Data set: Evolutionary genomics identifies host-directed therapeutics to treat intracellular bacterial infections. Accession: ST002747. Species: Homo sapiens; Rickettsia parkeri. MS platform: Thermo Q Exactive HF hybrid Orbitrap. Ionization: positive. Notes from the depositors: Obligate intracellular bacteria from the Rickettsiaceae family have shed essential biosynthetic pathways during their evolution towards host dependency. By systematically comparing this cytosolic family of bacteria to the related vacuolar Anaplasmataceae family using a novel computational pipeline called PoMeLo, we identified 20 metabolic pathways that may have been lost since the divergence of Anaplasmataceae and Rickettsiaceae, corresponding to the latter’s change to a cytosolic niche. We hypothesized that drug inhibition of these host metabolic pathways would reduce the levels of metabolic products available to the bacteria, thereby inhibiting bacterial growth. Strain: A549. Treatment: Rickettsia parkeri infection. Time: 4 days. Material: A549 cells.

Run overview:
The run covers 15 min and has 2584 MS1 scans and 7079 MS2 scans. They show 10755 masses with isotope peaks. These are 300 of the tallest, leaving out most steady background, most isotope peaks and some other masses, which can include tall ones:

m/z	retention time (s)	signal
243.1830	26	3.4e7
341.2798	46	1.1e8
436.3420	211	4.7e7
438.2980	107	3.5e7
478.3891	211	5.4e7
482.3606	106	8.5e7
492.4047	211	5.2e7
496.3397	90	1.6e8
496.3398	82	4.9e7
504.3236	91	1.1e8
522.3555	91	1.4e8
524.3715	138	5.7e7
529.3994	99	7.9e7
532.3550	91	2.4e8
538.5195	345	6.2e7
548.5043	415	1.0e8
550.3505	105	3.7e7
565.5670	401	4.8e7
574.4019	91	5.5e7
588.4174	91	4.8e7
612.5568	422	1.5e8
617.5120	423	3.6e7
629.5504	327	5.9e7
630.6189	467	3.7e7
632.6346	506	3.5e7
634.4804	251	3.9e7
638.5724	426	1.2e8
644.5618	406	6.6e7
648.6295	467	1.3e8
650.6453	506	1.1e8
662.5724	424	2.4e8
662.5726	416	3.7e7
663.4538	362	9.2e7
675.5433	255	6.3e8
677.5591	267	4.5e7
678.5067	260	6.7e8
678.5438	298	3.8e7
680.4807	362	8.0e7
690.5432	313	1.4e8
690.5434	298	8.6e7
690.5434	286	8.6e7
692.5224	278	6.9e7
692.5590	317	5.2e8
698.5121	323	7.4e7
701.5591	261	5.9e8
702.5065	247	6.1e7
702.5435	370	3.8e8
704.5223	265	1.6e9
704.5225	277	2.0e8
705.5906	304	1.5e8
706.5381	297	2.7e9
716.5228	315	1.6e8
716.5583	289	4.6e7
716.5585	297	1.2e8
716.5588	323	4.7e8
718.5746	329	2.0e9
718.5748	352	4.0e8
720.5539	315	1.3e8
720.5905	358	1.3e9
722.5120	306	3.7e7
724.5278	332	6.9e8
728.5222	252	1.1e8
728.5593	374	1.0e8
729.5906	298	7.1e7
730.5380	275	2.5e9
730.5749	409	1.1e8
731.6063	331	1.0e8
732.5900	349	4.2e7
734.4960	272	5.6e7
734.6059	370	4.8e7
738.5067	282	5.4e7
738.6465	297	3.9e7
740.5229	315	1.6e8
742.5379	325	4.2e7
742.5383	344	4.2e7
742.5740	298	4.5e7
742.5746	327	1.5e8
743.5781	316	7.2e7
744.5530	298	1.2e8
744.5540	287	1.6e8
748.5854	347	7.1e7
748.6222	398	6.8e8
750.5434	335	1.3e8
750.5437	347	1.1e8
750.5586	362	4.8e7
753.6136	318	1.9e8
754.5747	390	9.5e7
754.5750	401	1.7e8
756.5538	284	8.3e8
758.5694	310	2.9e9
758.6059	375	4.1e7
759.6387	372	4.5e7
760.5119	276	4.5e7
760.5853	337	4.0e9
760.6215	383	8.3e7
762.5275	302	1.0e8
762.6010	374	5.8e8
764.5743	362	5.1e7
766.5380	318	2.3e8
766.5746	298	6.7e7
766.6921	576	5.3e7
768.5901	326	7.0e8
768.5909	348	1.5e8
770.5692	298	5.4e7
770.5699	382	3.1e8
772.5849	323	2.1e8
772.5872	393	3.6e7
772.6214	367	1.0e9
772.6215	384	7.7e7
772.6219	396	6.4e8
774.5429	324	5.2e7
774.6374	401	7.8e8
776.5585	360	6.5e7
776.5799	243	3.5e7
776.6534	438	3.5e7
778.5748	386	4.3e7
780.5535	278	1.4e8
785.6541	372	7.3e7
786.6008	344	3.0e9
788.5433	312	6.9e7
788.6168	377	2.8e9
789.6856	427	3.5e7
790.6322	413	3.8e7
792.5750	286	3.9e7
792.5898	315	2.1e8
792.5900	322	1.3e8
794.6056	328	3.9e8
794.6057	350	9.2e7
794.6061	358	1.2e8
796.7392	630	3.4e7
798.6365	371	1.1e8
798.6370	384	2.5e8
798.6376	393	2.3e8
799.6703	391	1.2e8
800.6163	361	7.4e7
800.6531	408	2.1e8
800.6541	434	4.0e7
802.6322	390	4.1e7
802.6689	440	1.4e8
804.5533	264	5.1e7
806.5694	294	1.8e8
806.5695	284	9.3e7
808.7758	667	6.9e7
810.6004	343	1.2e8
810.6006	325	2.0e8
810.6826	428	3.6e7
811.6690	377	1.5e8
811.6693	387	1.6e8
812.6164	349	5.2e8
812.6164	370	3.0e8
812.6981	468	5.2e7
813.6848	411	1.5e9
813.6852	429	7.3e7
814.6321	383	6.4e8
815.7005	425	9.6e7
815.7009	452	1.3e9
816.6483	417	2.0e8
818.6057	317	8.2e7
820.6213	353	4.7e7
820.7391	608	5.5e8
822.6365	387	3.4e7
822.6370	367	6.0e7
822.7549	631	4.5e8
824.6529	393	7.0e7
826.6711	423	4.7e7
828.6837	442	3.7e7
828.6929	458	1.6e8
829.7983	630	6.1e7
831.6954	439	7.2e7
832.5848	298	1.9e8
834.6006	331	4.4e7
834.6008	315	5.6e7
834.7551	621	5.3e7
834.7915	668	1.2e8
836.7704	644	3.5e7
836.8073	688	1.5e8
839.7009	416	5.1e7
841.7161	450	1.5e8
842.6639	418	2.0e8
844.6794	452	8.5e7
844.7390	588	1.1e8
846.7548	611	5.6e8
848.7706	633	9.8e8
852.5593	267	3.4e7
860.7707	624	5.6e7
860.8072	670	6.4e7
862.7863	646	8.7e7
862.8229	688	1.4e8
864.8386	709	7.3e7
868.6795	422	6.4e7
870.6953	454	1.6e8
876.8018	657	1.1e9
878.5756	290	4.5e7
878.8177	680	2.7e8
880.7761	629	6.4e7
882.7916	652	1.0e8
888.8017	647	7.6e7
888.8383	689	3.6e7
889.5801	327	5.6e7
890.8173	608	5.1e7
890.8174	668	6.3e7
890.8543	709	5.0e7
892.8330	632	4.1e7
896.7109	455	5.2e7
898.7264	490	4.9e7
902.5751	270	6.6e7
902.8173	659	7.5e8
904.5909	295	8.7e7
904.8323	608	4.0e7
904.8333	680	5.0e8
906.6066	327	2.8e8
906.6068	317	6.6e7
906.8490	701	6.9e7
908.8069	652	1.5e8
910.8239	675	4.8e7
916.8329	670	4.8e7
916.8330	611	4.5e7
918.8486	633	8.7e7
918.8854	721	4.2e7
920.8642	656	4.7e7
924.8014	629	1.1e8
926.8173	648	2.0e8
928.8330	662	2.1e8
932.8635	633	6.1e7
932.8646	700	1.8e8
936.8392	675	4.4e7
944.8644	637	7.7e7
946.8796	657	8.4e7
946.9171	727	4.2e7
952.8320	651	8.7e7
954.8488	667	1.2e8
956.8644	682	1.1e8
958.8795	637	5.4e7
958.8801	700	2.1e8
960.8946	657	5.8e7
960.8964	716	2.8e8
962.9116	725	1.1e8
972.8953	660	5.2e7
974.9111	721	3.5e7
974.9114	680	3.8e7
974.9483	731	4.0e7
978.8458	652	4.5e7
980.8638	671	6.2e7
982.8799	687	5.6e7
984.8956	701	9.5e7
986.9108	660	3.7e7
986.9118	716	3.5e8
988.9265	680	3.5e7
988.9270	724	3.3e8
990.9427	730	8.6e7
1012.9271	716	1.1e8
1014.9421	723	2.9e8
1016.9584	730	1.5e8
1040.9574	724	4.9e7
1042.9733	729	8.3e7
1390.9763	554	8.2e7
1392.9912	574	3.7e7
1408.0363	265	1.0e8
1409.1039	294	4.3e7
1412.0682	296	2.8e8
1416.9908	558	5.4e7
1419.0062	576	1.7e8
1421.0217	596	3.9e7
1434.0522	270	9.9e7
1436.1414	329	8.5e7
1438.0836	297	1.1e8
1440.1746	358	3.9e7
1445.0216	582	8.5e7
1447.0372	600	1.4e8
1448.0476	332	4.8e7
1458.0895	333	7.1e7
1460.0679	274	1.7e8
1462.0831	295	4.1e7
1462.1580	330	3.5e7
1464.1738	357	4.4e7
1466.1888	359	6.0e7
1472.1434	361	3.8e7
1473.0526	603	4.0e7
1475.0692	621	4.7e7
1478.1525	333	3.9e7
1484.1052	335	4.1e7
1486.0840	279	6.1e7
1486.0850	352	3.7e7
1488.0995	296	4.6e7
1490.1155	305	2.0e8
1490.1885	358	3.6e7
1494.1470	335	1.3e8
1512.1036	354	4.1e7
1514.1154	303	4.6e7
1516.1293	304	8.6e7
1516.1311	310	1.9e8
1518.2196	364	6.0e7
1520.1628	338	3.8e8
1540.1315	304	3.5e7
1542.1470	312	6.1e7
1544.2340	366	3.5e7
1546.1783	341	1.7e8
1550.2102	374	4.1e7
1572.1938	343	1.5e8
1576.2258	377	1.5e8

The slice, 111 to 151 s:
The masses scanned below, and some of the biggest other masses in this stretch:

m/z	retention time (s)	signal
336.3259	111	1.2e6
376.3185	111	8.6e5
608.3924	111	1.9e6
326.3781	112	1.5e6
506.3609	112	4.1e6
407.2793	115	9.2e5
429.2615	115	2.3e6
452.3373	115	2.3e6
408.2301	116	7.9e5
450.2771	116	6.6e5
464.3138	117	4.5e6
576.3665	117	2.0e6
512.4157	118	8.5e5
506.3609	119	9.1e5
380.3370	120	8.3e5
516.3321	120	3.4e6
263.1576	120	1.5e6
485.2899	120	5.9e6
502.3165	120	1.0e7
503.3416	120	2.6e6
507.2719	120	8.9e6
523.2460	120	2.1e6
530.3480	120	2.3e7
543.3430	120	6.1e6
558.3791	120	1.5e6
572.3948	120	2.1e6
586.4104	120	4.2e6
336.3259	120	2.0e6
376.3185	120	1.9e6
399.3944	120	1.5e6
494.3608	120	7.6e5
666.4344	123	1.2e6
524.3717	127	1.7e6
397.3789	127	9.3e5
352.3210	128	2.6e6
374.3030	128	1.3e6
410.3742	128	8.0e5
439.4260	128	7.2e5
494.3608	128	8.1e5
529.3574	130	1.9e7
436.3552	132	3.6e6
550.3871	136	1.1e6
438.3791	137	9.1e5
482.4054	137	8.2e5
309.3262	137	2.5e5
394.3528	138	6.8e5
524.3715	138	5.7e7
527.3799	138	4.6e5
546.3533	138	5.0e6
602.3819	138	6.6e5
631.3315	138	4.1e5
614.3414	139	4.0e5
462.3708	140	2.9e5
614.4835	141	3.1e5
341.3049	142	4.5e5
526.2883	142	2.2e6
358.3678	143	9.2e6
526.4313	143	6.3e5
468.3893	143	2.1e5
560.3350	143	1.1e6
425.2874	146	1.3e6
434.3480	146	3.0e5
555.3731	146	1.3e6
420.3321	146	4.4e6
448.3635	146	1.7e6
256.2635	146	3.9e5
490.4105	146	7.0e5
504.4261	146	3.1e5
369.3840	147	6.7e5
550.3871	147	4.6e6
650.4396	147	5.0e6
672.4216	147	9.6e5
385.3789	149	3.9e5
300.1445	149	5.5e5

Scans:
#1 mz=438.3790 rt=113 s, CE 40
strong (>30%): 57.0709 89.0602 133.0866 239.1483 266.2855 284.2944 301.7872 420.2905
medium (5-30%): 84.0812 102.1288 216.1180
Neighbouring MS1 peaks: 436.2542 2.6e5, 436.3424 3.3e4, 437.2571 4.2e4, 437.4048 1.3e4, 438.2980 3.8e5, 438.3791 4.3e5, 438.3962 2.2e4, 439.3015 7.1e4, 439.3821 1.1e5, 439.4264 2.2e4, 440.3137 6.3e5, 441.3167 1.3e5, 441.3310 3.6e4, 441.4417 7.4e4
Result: Ion formula C23H52NO6+; adduct and structure open.

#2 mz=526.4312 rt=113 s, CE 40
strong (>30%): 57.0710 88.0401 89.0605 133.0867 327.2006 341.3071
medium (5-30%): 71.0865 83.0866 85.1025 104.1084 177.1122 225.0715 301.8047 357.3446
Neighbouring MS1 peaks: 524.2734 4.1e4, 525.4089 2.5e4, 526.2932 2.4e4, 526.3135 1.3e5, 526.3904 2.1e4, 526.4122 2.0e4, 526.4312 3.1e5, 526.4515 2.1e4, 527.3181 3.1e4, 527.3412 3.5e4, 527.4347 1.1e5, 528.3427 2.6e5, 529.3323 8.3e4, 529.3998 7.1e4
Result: Tentative composition C27H60NO8+. Estimated probability 0.80.
Fragment ions: 57.0710 C4H9+; 71.0865 C5H11+; 83.0866 C6H11+; 85.1025 C6H13+

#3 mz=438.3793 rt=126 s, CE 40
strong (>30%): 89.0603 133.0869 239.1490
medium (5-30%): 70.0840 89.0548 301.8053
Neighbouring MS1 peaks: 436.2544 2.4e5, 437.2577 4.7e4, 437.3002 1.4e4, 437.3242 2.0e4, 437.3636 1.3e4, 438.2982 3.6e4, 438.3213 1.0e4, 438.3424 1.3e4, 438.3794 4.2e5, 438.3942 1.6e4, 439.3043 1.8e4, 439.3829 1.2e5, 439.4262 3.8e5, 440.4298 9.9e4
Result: Ion formula C23H52NO6+; adduct and structure open. A better scan would help confirm this.

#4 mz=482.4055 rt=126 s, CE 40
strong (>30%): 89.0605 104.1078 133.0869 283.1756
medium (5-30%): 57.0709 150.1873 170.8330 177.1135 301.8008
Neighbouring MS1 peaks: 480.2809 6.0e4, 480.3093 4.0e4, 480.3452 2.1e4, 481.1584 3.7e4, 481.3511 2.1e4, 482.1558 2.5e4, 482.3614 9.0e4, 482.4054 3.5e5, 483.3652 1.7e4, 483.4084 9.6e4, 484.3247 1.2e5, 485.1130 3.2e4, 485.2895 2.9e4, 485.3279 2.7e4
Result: Tentative composition C25H56NO7+. Estimated probability 0.76.
Fragment ions: 57.0709 C4H9+

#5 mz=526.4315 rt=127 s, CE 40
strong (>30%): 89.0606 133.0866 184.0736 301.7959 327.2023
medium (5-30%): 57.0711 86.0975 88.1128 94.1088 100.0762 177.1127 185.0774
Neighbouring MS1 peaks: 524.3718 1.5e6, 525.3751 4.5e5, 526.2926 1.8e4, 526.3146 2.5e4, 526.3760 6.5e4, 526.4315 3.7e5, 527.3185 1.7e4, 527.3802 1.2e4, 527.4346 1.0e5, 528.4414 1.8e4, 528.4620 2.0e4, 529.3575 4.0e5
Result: Fragments with one fitting formula: 133.0866 C6H13O3+, 100.0762 C5H10NO+, 89.0606 C4H9O2+, 88.1128 C5H14N+, 86.0975 C5H12N+. Possible markers: 133.0866 (polyethylene glycol unit), 89.0606 (polyethylene glycol unit).

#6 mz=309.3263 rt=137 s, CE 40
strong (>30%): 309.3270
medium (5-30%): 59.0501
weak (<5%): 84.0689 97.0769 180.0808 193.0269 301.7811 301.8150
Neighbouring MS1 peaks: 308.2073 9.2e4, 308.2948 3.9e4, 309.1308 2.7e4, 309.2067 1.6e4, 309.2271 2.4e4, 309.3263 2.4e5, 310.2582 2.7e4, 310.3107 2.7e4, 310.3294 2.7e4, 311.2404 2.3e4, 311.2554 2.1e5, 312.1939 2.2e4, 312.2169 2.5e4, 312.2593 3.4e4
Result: Tentative composition C20H41N2+.

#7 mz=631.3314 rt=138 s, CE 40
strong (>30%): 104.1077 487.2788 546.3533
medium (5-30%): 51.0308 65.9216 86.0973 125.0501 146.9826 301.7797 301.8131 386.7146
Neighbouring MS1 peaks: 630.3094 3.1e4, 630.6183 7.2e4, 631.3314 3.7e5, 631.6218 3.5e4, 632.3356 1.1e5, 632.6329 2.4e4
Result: Fragments with one fitting formula: 104.1077 C5H14NO+, 86.0973 C5H12N+. Possible markers: 104.1077 (choline), 86.0973 (leucine or isoleucine immonium).

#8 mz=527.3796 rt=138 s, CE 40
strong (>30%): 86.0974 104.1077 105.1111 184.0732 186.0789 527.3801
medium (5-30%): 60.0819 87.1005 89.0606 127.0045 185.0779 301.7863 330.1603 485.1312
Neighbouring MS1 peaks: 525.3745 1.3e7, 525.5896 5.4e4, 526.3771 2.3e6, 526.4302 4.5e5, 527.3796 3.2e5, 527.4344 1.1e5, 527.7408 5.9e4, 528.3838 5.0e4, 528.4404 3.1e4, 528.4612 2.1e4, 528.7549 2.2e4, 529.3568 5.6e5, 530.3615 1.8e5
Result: Fragments with one fitting formula: 104.1077 C5H14NO+, 89.0606 C4H9O2+, 86.0974 C5H12N+. Possible markers: 104.1077 (choline), 89.0606 (polyethylene glycol unit).

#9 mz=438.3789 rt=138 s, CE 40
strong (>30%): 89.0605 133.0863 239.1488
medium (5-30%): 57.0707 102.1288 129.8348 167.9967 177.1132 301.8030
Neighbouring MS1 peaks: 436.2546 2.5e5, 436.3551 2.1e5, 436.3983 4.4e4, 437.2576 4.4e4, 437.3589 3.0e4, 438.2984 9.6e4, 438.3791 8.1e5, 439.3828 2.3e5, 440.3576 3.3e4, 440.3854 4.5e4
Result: Likely formula C23H48O6 ([M+NH4]+, ion C23H52NO6+). Estimated probability 0.87. Class: Organooxygen compounds.
Fragment ions: 57.0707 C4H9+
Ranked candidates for C23H48O6 [M+NH4]+: 2-[2-[2-[2-(2-tridecoxyethoxy)ethoxy]ethoxy]ethoxy]ethanol, CCCCCCCCCCCCCOCCOCCOCCOCCOCCO: 0.13; CCCCCCCCCCCC(C)OCCOCCOCCOCCOCCO (in silico): 0.08; CCCCCCCC(CCCCC)OCCOCCOCCOCCOCCO: 0.03; not listed: 0.76

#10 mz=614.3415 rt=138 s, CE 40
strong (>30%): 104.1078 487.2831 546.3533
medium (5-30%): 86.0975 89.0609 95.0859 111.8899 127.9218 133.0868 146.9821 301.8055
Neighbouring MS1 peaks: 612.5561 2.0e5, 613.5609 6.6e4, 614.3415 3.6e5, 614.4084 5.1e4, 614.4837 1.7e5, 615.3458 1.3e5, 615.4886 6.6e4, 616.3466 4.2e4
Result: Fragments with one fitting formula: 133.0868 C6H13O3+, 104.1078 C5H14NO+, 95.0859 C7H11+. Possible markers: 104.1078 (choline).

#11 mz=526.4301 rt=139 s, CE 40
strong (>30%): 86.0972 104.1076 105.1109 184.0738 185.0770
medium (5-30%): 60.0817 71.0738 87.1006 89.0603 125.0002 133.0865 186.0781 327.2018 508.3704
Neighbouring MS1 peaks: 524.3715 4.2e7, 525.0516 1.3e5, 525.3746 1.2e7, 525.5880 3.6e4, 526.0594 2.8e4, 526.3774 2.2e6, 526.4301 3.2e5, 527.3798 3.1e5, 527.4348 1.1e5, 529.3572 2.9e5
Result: Fragments with one fitting formula: 133.0865 C6H13O3+, 104.1076 C5H14NO+, 89.0603 C4H9O2+, 86.0972 C5H12N+. Possible markers: 104.1076 (choline), 89.0603 (polyethylene glycol unit). The spectrum may be mixed.

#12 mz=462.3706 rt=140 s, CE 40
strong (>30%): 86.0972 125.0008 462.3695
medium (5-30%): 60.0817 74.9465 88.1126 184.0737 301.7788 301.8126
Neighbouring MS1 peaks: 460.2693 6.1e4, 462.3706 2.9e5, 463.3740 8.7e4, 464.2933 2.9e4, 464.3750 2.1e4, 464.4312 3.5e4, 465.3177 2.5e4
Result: Candidate ion formulas, none certain: C25H53NO4P+ 0.70. Assuming C25H53NO4P+: peaks explained: 184.0737 C5H15NO4P+, 125.0008 C2H6O4P+, 88.1126 C5H14N+, 86.0972 C5H12N+, 60.0817 C3H10N+.

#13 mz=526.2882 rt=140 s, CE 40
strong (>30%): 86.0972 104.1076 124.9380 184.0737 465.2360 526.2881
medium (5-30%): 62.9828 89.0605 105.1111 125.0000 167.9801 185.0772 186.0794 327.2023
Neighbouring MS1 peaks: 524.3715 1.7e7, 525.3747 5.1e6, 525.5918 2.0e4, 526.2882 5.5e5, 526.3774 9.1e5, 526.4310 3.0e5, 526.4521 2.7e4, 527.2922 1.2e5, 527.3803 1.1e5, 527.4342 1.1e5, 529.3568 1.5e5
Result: Fragments with one fitting formula: 104.1076 C5H14NO+, 89.0605 C4H9O2+, 86.0972 C5H12N+. Possible markers: 104.1076 (choline), 89.0605 (polyethylene glycol unit). The spectrum may be mixed.

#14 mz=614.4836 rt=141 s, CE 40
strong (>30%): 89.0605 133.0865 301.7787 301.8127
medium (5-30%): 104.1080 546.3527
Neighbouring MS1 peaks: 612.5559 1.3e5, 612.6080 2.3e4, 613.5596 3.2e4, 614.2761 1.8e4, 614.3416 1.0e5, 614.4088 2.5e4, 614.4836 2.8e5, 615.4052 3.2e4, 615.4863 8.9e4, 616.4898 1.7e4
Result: Tentative composition C31H68NO10+. Estimated probability 0.72.
Fragment ions: 89.0605 C4H9O2+; 133.0865 C6H13O3+

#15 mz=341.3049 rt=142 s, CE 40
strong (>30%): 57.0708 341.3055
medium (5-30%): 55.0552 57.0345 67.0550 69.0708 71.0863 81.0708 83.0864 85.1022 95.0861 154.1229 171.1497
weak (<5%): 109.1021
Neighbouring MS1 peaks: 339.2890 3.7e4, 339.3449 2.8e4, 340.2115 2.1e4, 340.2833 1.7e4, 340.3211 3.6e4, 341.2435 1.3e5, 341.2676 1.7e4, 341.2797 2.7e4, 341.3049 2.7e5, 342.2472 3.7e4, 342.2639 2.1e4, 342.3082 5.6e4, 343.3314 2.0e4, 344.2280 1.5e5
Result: Likely the lipid MG 18:0 (C21H42O4, [M+H-H2O]+). Estimated probability 0.90.
Fragment ions: 55.0552 C4H7+; 57.0345 C3H5O+; 57.0708 C4H9+; 67.0550 C5H7+; 69.0708 C5H9+; 71.0863 C5H11+; 81.0708 C6H9+; 83.0864 C6H11+; 85.1022 C6H13+; 95.0861 C7H11+; 109.1021 C8H13+; 341.3055 precursor

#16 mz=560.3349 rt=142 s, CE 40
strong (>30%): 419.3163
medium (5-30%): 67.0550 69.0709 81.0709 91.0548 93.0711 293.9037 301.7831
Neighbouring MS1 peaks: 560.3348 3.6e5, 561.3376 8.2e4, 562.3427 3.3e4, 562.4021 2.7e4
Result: Ion formula C28H51NO8P+; adduct and structure open.

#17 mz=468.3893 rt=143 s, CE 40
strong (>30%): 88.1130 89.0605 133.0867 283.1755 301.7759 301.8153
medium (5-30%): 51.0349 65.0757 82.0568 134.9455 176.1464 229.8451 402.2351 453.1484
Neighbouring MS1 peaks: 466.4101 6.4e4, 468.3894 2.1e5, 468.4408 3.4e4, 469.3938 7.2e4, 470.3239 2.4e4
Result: Tentative composition C24H54NO7+. A better scan would help confirm this. Some main peaks are unassigned, so the spectrum may be mixed.

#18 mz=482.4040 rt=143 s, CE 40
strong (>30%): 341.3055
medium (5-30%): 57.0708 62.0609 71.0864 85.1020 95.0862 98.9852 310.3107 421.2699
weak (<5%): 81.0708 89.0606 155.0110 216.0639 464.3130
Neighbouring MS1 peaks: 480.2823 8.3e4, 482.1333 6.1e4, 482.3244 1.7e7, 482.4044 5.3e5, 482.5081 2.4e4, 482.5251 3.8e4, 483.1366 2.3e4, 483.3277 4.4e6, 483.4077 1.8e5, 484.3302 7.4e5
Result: Ion formula C25H56NO7+; adduct and structure open. A better scan would help confirm this. Some main peaks are unassigned, so the spectrum may be mixed. The spectrum may be mixed.

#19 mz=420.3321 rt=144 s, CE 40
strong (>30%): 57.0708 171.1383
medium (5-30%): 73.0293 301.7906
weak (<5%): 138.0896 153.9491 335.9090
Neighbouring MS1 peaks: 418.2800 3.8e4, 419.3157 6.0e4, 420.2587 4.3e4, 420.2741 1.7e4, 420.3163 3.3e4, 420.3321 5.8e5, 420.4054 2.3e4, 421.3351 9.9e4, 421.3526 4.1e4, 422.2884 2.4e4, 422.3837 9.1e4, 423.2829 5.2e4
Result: Likely Triethylene glycol bis(2-ethylhexanoate), CCCCC(CC)C(=O)OCCOCCOCCOC(=O)C(CC)CCCC (C22H42O6, [M+NH4]+). Estimated probability 0.86.
Fragment ions: 57.0708 C4H9+; 73.0293 C3H5O2+; 171.1383 C10H19O2+
Ranked candidates for C22H42O6 [M+NH4]+: Triethylene glycol bis(2-ethylhexanoate), CCCCC(CC)C(=O)OCCOCCOCCOC(=O)C(CC)CCCC: 0.86; not listed: 0.14

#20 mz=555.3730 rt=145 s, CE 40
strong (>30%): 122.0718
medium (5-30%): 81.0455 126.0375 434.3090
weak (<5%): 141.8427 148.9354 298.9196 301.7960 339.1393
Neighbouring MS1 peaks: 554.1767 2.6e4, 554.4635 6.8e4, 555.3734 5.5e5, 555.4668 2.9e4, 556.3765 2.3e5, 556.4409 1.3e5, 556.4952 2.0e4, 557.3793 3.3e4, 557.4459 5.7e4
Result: Tentative composition C32H51N4O2S+. Estimated probability 0.64. Class: Diazines.
Fragment ions: 81.0455 C4H5N2+; 122.0718 C6H8N3+; 126.0375 C6H8NS+; 434.3090 C29H40NO2+
Ranked candidates for C32H51N4O2S [M]+: CCCCCC=CCC=CCCCCCCCCCC(=O)OCCc1sc[n+](Cc2cnc(C)nc2N)c1C (in silico): 0.10; CCCCCC=CCC=CCCCCCCCCCC(=O)Nc1nc(C)ncc1C[n+]1csc(CCO)c1C (in silico): 0.03; not listed: 0.87

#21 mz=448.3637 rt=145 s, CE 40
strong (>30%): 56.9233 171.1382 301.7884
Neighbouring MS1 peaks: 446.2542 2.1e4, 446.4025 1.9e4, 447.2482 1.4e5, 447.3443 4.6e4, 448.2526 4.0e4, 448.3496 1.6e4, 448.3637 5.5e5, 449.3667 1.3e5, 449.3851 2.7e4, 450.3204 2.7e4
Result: Tentative composition C24H50NO6+. A better scan would help confirm this. Some main peaks are unassigned, so the spectrum may be mixed.

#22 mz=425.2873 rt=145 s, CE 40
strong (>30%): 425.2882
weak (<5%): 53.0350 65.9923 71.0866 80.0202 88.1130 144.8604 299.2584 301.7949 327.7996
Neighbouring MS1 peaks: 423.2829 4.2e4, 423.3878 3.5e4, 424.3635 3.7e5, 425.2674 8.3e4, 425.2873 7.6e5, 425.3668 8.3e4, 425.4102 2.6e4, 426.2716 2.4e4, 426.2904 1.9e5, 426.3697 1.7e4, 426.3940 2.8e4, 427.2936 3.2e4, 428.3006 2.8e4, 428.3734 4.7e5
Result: Comes out with scan 19, and the two masses fit one molecule, C22H42O6, as [M+NH4]+ there and [M+Na]+ here. So this ion is probably C22H42NaO6+.

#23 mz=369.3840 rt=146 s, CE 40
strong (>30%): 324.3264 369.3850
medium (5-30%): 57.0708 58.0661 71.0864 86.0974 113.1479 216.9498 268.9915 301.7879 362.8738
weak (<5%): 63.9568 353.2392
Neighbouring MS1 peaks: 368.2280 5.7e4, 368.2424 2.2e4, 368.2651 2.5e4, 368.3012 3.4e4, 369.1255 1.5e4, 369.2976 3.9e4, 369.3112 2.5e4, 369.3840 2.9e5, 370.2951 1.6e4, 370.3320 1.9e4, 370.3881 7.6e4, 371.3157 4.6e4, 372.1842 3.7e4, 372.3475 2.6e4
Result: Ion formula C23H49N2O+; adduct and structure open. A better scan would help confirm this.

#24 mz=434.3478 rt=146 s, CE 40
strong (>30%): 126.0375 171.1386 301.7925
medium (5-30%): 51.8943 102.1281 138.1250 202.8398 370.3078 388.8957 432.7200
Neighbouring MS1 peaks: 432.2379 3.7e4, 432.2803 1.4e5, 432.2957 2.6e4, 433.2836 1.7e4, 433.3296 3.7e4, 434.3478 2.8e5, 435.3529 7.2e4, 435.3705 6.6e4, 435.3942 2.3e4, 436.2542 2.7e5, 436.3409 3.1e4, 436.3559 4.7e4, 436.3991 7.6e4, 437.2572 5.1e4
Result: Fragments with one fitting formula: 171.1386 C10H19O2+, 102.1281 C6H16N+.

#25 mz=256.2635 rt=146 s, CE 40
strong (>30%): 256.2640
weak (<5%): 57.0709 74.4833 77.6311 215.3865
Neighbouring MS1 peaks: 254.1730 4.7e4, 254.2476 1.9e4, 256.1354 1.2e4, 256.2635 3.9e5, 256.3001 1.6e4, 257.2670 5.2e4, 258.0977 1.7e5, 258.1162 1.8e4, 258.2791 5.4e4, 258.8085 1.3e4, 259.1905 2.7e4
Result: Ion formula C16H34NO+; adduct and structure open. A better scan would help confirm this.

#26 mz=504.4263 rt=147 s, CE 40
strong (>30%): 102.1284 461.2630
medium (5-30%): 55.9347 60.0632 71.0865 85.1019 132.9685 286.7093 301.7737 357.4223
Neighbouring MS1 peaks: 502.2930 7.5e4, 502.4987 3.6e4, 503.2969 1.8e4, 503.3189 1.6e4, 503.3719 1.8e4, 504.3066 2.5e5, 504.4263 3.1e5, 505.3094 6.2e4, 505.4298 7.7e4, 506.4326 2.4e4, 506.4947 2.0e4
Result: Fragments with one fitting formula: 102.1284 C6H16N+, 85.1019 C6H13+.

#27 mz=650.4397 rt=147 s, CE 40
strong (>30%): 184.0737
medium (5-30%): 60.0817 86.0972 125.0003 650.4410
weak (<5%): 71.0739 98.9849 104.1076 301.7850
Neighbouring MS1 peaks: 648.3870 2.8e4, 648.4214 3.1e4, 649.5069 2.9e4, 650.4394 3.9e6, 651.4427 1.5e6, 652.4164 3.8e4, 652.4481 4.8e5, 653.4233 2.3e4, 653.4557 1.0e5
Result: Likely the lipid PC 25:1;O (C33H65NO9P, [M]+). Estimated probability 0.70.
Fragment ions: 60.0817 C3H10N+; 86.0972 C5H12N+; 125.0003 C2H6O4P+; 184.0737 C5H15NO4P+; 650.4410 precursor

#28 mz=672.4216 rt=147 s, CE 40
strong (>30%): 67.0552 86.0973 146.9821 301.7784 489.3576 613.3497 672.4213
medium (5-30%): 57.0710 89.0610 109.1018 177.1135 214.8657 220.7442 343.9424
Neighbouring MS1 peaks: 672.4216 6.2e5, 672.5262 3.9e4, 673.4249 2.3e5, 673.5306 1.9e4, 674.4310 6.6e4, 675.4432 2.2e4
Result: Likely formula C33H64NO9P ([M+Na]+, ion C33H64NNaO9P+). Estimated probability 0.95. Class: Glycerophospholipids.
Fragment ions: 57.0710 C4H9+; 67.0552 C5H7+; 86.0973 C5H12N+; 109.1018 C8H13+; 146.9821 C2H5NaO4P+; 489.3576 C28H50NaO5+; 613.3497 C30H55NaO9P+ (C3H9N lost); 672.4213 precursor

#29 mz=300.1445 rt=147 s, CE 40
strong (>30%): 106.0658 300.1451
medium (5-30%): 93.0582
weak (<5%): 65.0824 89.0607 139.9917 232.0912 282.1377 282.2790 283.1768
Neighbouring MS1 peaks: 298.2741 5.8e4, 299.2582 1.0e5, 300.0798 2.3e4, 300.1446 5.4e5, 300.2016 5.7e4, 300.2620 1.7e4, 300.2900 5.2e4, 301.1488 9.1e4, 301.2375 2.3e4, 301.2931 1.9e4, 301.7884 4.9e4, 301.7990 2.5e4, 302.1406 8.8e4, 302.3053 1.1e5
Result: Candidate ion formulas, none certain: C14H22NO6+ 0.93. Top candidate: [M+H]+ of C14H21NO6. Assuming C14H22NO6+: fragments: 106.0658 C7H8N+, 89.0607 C4H9O2+.

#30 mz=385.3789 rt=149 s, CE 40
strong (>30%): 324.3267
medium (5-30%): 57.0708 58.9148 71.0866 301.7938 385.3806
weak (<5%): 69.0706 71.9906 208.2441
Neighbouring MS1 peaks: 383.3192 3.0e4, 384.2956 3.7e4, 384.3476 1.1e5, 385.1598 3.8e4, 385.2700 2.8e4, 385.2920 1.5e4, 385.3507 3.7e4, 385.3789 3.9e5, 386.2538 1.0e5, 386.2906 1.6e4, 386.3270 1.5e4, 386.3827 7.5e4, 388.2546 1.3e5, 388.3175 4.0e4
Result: Likely formula C23H48N2O2 ([M+H]+, ion C23H49N2O2+).

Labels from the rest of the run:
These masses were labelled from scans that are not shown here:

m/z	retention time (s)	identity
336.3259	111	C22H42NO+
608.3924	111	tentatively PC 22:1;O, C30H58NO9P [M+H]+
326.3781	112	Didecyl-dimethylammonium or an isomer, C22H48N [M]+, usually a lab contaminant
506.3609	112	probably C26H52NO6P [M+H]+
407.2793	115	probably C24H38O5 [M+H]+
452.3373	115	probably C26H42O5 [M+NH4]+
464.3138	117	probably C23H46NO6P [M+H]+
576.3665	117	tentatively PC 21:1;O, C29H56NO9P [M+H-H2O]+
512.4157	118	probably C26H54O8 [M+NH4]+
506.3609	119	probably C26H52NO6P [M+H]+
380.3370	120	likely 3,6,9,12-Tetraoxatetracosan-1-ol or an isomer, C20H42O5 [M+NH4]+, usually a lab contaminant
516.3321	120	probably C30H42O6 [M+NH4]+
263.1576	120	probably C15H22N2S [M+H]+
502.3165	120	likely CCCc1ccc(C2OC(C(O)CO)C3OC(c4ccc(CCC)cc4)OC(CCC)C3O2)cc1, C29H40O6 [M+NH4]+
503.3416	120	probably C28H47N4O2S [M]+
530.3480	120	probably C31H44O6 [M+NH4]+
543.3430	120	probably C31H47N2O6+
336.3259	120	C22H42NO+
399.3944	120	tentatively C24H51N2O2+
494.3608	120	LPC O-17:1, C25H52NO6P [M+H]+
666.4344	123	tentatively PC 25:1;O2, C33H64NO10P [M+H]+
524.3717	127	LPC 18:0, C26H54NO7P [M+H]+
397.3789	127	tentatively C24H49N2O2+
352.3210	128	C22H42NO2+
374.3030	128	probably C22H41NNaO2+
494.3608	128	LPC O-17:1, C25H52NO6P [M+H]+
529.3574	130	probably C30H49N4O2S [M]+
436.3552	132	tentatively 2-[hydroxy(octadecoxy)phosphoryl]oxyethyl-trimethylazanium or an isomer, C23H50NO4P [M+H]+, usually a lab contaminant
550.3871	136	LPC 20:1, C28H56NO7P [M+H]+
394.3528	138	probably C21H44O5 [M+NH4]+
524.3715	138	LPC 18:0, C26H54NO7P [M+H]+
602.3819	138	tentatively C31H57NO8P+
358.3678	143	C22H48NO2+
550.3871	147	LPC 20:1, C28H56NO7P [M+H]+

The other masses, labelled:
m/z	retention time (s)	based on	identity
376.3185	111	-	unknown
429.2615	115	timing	probably [M+Na]+ of the molecule that gives 407.2793 (C24H38O5)
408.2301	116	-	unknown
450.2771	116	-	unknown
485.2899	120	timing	probably [M+H]+ of the molecule that gives 502.3165 (C29H40O6)
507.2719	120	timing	probably [M+Na]+ of the molecule that gives 502.3165 (C29H40O6)
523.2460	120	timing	probably [M+K]+ of the molecule that gives 502.3165 (C29H40O6)
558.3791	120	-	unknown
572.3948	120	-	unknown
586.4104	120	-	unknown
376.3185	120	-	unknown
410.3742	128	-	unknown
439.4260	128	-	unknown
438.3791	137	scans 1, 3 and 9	probably C23H48O6 [M+NH4]+
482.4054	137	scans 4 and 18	tentatively C25H56NO7+
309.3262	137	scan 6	tentatively C20H41N2+
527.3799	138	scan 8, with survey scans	probably an isotope peak of 524.3715
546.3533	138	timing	probably [M+Na]+ of the molecule that gives 524.3715 (LPC 18:0)
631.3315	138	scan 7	unknown
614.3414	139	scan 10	unknown
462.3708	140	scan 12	unknown
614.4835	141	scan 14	tentatively C31H68NO10+
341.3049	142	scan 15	likely MG 18:0, C21H42O4 [M+H-H2O]+
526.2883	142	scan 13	unknown
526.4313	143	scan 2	tentatively C27H60NO8+
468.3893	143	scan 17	tentatively C24H54NO7+ (the spectrum may be mixed)
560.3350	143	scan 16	probably C28H51NO8P+
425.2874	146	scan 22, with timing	probably [M+Na]+ of the molecule that gives 420.3321 (likely Triethylene glycol bis(2-ethylhexanoate)), usually a lab contaminant
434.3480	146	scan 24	unknown
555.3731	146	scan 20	tentatively C32H51N4O2S+
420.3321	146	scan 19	likely Triethylene glycol bis(2-ethylhexanoate), C22H42O6 [M+NH4]+, usually a lab contaminant
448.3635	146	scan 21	tentatively C24H50NO6+ (the spectrum may be mixed)
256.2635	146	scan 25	probably C16H34NO+
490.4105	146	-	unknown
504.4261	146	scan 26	unknown
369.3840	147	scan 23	probably C23H49N2O+
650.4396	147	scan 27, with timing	likely PC 25:1;O, C33H65NO9P [M]+, though it may just be [M+H]+ of the molecule that gives 672.4216 (C33H64NO9P)
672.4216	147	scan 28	probably C33H64NO9P [M+Na]+
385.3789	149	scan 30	probably C23H48N2O2 [M+H]+
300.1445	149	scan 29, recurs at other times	unknown (perhaps background, or a peak's tail)

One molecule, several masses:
- At 115 s, 2 masses probably come from one molecule, C24H38O5: 407.2793 [M+H]+ and 429.2615 [M+Na]+.
- At 120 s, 4 masses probably come from one molecule, likely CCCc1ccc(C2OC(C(O)CO)C3OC(c4ccc(CCC)cc4)OC(CCC)C3O2)cc1 (C29H40O6): 502.3165 [M+NH4]+, 485.2899 [M+H]+, 507.2719 [M+Na]+ and 523.2460 [M+K]+.
- At 138 s, 2 masses probably come from one molecule, LPC 18:0 (C26H54NO7P): 524.3715 [M+H]+ and 546.3533 [M+Na]+.
- At 146 s, 2 masses probably come from one molecule, likely Triethylene glycol bis(2-ethylhexanoate) (C22H42O6), usually a lab contaminant: 420.3321 [M+NH4]+ and 425.2874 [M+Na]+.